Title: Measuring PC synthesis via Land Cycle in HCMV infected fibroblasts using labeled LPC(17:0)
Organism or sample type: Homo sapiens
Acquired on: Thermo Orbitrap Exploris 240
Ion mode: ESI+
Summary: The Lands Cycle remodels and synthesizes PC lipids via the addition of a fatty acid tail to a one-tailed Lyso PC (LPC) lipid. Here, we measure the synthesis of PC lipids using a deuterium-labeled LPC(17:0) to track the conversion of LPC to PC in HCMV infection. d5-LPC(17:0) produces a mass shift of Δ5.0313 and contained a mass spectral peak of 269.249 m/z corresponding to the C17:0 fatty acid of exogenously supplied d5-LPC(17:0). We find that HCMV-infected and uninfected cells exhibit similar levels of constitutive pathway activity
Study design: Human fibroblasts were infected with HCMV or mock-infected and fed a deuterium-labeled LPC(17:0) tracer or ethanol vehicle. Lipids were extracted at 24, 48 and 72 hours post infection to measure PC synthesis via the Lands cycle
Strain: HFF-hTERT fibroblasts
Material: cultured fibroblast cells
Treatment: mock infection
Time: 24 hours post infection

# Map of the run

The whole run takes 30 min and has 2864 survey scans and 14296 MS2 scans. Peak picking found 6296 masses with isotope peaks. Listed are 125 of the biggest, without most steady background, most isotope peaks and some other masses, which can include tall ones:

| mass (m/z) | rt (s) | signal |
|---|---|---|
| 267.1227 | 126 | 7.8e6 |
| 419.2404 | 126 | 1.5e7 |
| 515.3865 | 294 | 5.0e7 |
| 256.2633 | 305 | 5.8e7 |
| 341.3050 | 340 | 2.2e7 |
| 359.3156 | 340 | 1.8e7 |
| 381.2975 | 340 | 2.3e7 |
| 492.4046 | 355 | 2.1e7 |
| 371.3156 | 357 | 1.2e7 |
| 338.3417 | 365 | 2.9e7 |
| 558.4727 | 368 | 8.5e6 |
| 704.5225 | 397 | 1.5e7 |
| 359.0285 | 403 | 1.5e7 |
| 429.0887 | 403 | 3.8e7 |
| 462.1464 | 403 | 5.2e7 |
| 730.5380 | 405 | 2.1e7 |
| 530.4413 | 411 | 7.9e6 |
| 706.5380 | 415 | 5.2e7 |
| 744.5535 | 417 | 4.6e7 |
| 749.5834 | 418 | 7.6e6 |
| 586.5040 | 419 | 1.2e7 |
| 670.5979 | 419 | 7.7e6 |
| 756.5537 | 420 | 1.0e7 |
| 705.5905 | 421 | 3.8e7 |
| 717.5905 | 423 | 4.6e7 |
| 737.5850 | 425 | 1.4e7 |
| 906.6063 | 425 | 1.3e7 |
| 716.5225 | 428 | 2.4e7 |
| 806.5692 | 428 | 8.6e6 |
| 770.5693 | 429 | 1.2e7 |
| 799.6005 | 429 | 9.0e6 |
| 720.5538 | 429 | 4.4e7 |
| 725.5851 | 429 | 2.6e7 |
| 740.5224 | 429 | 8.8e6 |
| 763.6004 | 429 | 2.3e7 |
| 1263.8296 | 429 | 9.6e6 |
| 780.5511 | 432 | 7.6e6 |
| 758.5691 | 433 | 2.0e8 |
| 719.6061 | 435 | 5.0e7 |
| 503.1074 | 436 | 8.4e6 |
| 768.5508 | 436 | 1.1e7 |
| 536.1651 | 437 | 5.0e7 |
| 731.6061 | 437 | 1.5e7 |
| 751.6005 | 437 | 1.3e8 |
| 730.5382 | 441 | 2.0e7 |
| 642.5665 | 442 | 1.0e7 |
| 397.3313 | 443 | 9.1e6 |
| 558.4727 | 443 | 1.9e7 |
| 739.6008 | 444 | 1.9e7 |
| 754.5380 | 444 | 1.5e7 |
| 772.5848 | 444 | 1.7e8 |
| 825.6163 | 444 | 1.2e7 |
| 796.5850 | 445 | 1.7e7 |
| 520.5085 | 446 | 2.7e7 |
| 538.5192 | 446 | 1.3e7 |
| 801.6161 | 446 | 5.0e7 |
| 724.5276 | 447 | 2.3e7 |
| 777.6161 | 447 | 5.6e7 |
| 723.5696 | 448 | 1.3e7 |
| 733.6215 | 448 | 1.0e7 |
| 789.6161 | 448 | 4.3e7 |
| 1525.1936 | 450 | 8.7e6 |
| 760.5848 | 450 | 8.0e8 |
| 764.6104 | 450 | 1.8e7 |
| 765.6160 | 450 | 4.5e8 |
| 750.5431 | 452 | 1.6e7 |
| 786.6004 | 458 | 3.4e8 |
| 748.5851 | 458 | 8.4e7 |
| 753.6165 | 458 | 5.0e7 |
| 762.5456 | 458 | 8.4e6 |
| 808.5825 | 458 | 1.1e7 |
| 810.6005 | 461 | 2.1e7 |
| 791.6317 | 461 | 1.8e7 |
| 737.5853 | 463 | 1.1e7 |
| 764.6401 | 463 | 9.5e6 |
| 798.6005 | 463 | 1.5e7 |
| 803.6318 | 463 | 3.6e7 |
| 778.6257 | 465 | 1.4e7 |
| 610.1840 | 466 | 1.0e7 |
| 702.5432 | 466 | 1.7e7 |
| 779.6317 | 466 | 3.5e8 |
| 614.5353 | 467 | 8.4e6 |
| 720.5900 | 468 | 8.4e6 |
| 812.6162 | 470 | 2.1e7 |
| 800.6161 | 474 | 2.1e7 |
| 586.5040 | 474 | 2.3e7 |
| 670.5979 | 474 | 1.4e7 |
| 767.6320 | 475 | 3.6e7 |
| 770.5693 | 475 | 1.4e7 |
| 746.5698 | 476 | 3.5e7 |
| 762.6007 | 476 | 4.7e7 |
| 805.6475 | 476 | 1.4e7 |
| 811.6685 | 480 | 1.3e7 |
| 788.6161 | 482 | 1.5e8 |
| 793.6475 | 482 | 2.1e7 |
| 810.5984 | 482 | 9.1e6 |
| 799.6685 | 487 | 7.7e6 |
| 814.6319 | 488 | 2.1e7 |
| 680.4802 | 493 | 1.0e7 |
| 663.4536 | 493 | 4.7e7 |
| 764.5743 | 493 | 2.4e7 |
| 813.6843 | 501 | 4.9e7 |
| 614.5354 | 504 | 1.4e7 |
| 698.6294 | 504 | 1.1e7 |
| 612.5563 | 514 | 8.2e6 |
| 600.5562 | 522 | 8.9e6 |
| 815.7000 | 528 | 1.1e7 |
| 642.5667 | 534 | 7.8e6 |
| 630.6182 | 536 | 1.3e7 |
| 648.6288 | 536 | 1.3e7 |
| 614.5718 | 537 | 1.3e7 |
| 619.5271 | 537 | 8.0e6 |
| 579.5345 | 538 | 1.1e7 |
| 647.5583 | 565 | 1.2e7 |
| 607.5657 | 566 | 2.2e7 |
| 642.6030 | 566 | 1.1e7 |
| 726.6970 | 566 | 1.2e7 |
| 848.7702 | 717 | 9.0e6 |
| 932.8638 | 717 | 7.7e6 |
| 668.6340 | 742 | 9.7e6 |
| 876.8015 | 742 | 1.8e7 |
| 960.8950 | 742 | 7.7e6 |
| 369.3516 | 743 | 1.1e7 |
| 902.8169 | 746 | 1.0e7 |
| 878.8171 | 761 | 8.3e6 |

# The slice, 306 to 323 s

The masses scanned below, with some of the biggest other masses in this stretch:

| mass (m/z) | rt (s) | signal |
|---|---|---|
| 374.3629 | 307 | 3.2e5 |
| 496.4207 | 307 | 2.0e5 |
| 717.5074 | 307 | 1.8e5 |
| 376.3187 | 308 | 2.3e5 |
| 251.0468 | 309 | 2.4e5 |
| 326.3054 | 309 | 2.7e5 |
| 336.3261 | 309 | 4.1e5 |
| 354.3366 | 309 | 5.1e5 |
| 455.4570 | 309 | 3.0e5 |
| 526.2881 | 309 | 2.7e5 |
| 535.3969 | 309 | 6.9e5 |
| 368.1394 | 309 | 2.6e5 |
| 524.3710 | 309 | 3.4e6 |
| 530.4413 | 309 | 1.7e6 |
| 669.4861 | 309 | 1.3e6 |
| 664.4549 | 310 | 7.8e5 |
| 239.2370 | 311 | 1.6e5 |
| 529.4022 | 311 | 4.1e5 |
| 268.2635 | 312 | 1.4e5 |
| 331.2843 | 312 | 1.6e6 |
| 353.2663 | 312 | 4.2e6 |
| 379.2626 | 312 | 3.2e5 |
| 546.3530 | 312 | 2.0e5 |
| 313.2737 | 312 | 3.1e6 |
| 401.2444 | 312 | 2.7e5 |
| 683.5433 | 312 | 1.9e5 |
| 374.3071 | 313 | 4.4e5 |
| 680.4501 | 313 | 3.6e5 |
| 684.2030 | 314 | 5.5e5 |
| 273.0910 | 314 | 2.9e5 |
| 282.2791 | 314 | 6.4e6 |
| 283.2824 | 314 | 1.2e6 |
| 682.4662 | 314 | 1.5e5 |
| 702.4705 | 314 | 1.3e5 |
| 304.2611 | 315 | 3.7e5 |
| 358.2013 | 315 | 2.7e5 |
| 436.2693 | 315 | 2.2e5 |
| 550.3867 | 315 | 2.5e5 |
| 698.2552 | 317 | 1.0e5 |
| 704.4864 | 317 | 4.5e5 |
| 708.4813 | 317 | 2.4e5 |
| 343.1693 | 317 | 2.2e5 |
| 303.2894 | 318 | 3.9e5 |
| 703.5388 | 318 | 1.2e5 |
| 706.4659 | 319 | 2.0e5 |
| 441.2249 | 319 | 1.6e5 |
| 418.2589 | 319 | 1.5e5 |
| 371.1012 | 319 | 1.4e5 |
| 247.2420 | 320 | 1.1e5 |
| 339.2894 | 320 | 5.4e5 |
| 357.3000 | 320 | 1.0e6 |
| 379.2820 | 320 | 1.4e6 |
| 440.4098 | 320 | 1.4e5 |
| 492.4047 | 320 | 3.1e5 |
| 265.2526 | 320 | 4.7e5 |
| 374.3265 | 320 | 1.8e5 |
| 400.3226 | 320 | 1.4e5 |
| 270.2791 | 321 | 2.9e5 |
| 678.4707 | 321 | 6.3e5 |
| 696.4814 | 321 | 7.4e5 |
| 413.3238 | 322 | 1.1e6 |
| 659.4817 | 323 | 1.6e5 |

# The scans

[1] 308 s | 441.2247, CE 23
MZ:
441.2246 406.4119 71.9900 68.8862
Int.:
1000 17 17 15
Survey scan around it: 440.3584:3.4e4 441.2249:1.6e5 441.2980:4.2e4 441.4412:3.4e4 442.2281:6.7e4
Best ion formula, uncertain: C24H34NaO6+. This ion alone may not settle the call.

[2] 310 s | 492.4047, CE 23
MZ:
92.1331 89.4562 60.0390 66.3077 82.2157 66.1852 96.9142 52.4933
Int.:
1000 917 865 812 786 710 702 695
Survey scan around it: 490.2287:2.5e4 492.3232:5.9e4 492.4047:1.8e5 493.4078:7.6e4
Best ion formula, uncertain: C30H54NO4+. This scan alone may not settle the call. Some main peaks are unassigned, so the spectrum may be mixed.

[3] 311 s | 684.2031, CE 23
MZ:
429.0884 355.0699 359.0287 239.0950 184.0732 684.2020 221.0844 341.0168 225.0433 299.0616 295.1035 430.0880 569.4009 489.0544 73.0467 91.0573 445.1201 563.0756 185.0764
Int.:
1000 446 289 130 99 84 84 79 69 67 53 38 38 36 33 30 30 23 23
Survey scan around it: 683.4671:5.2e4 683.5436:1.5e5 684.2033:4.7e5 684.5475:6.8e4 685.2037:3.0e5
Reads as siloxane background ion. Estimated probability 0.95.

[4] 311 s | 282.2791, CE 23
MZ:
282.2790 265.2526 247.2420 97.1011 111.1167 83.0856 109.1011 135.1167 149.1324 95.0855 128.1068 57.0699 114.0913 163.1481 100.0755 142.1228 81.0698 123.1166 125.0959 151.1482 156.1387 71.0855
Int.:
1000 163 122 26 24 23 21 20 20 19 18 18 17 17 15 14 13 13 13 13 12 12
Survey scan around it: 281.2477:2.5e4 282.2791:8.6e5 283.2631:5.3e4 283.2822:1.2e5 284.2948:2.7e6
Neutral losses: NH3 to 265.2526, H2O + NH3 to 247.2420. A weak lead: FA 18:1 amide, C18H35NO, [M+H]+. Estimated probability 0.50.

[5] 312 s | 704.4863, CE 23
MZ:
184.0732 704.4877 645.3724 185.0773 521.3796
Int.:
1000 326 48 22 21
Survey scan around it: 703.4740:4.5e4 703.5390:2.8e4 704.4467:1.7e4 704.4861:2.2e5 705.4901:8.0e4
Best ion formula, uncertain: C37H71NO9P+. This ion alone may not settle the call. Estimated probability 0.65.

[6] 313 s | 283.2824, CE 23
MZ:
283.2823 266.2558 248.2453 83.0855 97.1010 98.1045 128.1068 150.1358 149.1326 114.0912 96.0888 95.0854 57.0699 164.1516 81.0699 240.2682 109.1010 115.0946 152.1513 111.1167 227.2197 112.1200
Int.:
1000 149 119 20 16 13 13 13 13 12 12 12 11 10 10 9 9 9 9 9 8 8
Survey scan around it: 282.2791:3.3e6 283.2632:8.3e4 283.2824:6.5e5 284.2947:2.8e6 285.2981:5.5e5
Neutral losses: NH3 to 266.2558, H2O + NH3 to 248.2453. The ion is C18H36NO+. The selected precursor is its M+1 isotope peak.

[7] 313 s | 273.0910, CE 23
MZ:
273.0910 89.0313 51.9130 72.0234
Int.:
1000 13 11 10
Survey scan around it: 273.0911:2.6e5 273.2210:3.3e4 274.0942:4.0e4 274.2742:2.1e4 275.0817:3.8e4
Best ion formula, uncertain: C19H13O2+. This scan alone may not settle the call.

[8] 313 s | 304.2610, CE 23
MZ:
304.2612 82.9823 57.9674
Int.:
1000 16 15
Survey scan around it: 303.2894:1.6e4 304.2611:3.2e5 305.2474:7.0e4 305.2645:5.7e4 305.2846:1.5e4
Comes out with scan 4, and the two masses fit one molecule, C18H35NO, as [M+H]+ there and [M+Na]+ here. The ion is then C18H35NNaO+.

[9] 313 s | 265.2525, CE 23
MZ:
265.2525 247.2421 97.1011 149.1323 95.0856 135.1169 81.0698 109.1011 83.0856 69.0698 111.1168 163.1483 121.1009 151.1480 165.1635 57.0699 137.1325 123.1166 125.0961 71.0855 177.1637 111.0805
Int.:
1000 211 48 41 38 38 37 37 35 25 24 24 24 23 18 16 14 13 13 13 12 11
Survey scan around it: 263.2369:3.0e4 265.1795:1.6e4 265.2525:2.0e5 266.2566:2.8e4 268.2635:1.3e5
The ion is C18H33O+. Estimated probability 1.00. Likely class: Fatty Acyls.

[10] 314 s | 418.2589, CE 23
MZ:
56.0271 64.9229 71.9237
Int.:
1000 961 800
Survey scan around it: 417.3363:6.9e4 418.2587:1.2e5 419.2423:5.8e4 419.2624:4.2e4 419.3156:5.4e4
Best ion formula, uncertain: C24H36NO5+.

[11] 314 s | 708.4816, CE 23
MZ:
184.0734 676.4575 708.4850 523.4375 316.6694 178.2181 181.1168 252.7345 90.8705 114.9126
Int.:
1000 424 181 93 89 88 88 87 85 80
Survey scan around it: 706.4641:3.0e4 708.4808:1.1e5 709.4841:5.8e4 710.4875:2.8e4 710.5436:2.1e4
Best ion formula, uncertain: C36H71NO10P+. Estimated probability 0.72. Likely class: Glycerophospholipids.

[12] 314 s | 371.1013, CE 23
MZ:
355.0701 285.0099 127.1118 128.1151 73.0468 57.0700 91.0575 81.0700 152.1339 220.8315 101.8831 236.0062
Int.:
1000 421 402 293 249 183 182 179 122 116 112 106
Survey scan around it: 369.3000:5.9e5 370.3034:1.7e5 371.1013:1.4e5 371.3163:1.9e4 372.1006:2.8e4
Reads as siloxane background ion. This scan alone may not settle the call. Estimated probability 0.93.

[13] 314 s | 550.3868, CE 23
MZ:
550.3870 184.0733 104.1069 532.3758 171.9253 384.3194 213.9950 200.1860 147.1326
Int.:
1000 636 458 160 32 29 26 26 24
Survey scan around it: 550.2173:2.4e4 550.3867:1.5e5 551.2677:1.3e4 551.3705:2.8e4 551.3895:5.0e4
Fragments are those of a lysophosphatidylcholine. Mass fits LPC 20:1, C28H56NO7P, as [M+H]+.

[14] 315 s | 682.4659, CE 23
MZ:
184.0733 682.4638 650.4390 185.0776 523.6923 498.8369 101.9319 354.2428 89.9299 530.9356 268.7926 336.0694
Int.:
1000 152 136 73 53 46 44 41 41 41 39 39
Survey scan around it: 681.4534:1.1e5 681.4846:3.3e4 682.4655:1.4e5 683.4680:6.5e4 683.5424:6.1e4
Neutral losses: CH4O to 650.4390. Best ion formula, uncertain: C34H69NO10P+. This scan alone may not settle the call. Estimated probability 0.70.
Chance of each structure for C34H68NO10P [M+H]+: COCCCCCCCCCCCC(=O)OCC(COP(=O)([O-])OCC[N+](C)(C)C)OC(=O)CCCCCCCCCCCOC: 0.30 | other: 0.70

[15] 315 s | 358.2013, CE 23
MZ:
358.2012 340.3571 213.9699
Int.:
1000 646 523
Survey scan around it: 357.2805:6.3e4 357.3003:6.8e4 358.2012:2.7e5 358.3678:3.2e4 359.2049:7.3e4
The ion is C21H28NO4+. This scan alone may not settle the call.

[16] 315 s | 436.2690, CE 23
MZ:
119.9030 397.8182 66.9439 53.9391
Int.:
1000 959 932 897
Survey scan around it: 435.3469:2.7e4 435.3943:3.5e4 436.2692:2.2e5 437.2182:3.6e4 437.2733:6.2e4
Best ion formula, uncertain: C24H38NO6+. This scan alone may not settle the call. Some main peaks are unassigned, so the spectrum may be mixed.

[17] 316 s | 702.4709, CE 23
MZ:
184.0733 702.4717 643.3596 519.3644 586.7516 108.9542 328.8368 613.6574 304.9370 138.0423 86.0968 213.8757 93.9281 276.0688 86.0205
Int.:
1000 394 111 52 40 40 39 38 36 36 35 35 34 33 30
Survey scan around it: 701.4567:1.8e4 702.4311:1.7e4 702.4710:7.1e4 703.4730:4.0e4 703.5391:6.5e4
A weak lead: PS 31:1, C37H70NO10P, [M+H-H2O]+. This scan alone may not settle the call. Estimated probability 0.69.

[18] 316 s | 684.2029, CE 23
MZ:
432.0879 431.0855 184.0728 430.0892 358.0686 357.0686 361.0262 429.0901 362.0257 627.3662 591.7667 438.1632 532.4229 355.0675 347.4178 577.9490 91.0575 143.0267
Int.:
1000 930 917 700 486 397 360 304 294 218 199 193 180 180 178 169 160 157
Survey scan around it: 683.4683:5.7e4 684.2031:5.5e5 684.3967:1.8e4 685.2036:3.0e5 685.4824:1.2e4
Reads as siloxane background ion. This scan alone may not settle the call. Estimated probability 0.93.

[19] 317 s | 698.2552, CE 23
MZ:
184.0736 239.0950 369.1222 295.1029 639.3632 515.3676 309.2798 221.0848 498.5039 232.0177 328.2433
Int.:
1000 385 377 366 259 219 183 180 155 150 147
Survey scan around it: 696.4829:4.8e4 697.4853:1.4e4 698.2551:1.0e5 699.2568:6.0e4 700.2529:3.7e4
Formula: undetermined. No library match.

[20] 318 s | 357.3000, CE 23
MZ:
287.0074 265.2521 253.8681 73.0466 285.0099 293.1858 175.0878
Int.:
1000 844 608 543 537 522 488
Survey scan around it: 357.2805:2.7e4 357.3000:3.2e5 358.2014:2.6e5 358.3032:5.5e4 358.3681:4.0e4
The ion is C21H41O4+. This scan alone may not settle the call.

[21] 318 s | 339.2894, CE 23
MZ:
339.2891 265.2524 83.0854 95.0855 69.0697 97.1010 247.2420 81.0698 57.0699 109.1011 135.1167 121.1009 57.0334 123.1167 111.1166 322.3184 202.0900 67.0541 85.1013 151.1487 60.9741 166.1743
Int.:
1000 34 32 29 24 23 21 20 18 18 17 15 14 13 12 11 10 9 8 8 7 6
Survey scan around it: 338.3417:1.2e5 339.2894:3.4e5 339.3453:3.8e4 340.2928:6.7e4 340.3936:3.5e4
The ion is C21H39O3+. Estimated probability 1.00.

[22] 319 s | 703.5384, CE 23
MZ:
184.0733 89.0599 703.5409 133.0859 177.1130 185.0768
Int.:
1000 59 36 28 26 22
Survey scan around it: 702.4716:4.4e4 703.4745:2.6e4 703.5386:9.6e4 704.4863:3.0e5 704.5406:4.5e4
A weak lead: SM 33:2;O3, C38H75N2O7P, [M+H]+. Estimated probability 0.58.

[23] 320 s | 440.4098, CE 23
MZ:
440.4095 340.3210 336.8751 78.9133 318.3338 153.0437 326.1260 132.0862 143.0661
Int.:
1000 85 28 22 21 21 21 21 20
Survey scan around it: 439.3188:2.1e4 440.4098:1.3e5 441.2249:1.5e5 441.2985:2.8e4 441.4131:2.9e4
Best ion formula, uncertain: C27H54NO3+.

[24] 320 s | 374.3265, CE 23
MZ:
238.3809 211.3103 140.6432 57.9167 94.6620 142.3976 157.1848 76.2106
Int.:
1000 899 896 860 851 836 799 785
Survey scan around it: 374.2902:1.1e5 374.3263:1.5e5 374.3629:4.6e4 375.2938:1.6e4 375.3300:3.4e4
Best ion formula, uncertain: C21H44NO4+. This ion alone may not settle the call. The spectrum may be mixed.

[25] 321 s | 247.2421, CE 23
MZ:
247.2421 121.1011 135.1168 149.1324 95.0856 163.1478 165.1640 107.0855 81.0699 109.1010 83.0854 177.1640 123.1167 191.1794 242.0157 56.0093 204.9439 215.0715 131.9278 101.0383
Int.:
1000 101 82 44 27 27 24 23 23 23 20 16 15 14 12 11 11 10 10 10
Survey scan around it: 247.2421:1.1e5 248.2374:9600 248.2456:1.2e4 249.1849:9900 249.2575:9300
Elutes with scan 9, whose fragments include this mass, so it may be a piece broken off in the ion source. From this scan alone: The ion is C18H31+. Estimated probability 1.00.

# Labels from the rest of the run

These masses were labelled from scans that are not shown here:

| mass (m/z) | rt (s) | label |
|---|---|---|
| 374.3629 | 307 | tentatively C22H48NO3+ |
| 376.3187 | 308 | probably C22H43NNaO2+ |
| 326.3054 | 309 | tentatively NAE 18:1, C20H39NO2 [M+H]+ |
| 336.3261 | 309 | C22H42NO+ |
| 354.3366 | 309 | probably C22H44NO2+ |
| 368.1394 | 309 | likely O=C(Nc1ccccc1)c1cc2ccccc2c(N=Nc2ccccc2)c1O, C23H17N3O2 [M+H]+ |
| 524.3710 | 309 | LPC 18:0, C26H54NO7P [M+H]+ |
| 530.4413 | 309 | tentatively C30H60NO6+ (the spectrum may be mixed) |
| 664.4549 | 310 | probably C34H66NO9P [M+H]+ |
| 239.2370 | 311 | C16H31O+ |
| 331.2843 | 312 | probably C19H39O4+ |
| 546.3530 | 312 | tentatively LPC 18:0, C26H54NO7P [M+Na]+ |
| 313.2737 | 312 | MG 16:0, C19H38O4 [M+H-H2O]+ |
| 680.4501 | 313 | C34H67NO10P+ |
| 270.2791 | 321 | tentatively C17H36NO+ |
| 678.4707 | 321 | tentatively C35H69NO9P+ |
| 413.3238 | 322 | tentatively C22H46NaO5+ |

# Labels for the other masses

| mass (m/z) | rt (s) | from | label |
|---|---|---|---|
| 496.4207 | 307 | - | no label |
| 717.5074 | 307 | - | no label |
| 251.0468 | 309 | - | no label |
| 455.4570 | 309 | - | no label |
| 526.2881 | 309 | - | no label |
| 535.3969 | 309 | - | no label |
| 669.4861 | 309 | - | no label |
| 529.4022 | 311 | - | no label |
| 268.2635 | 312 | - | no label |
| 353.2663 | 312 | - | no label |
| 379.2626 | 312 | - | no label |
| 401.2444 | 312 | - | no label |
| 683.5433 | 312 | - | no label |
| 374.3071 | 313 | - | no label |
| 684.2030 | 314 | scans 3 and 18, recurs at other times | probably a siloxane background ion (perhaps background, or a peak's tail) |
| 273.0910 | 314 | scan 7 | tentatively C19H13O2+ |
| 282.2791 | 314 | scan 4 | tentatively FA 18:1 amide, C18H35NO [M+H]+, usually a lab contaminant |
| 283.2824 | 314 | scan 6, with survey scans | probably an isotope peak of 282.2791 |
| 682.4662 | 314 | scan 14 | tentatively C34H69NO10P+ |
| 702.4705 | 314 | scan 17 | tentatively PS 31:1, C37H70NO10P [M+H-H2O]+ |
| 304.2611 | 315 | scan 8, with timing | probably [M+Na]+ of the molecule that gives 282.2791 (tentatively FA 18:1 amide), usually a lab contaminant |
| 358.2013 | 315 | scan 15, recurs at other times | probably C21H28NO4+ (perhaps background, or a peak's tail) |
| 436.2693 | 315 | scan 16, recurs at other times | tentatively C24H38NO6+ (the spectrum may be mixed) (perhaps background, or a peak's tail) |
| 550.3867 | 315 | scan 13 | LPC 20:1, C28H56NO7P [M+H]+ |
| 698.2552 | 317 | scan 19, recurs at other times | no label (perhaps background, or a peak's tail) |
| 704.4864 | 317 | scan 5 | tentatively C37H71NO9P+ |
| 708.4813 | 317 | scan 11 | tentatively C36H71NO10P+ |
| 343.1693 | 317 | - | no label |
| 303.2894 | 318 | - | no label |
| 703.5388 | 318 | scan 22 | tentatively SM 33:2;O3, C38H75N2O7P [M+H]+ |
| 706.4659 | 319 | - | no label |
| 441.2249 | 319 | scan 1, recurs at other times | tentatively C24H34NaO6+ (perhaps background, or a peak's tail) |
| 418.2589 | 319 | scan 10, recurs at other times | tentatively C24H36NO5+ (perhaps background, or a peak's tail) |
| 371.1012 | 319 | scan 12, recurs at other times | probably a siloxane background ion (perhaps background, or a peak's tail) |
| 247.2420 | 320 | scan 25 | C18H31+ |
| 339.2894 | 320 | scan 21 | C21H39O3+ |
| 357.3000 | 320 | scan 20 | probably C21H41O4+ |
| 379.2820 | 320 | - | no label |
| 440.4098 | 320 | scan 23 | tentatively C27H54NO3+ |
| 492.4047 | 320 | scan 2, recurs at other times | tentatively C30H54NO4+ (the spectrum may be mixed) (perhaps background, or a peak's tail) |
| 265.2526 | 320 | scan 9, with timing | C18H33O+, probably an in-source fragment of the molecule that gives 357.3000 (C21H41O4+) |
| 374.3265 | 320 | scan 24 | tentatively C21H44NO4+ (the spectrum may be mixed) |
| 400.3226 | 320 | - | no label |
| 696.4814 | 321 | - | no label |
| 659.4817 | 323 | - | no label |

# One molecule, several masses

- At 314 s, 2 masses probably come from one molecule, tentatively FA 18:1 amide (C18H35NO), usually a lab contaminant: 282.2791 [M+H]+ and 304.2611 [M+Na]+.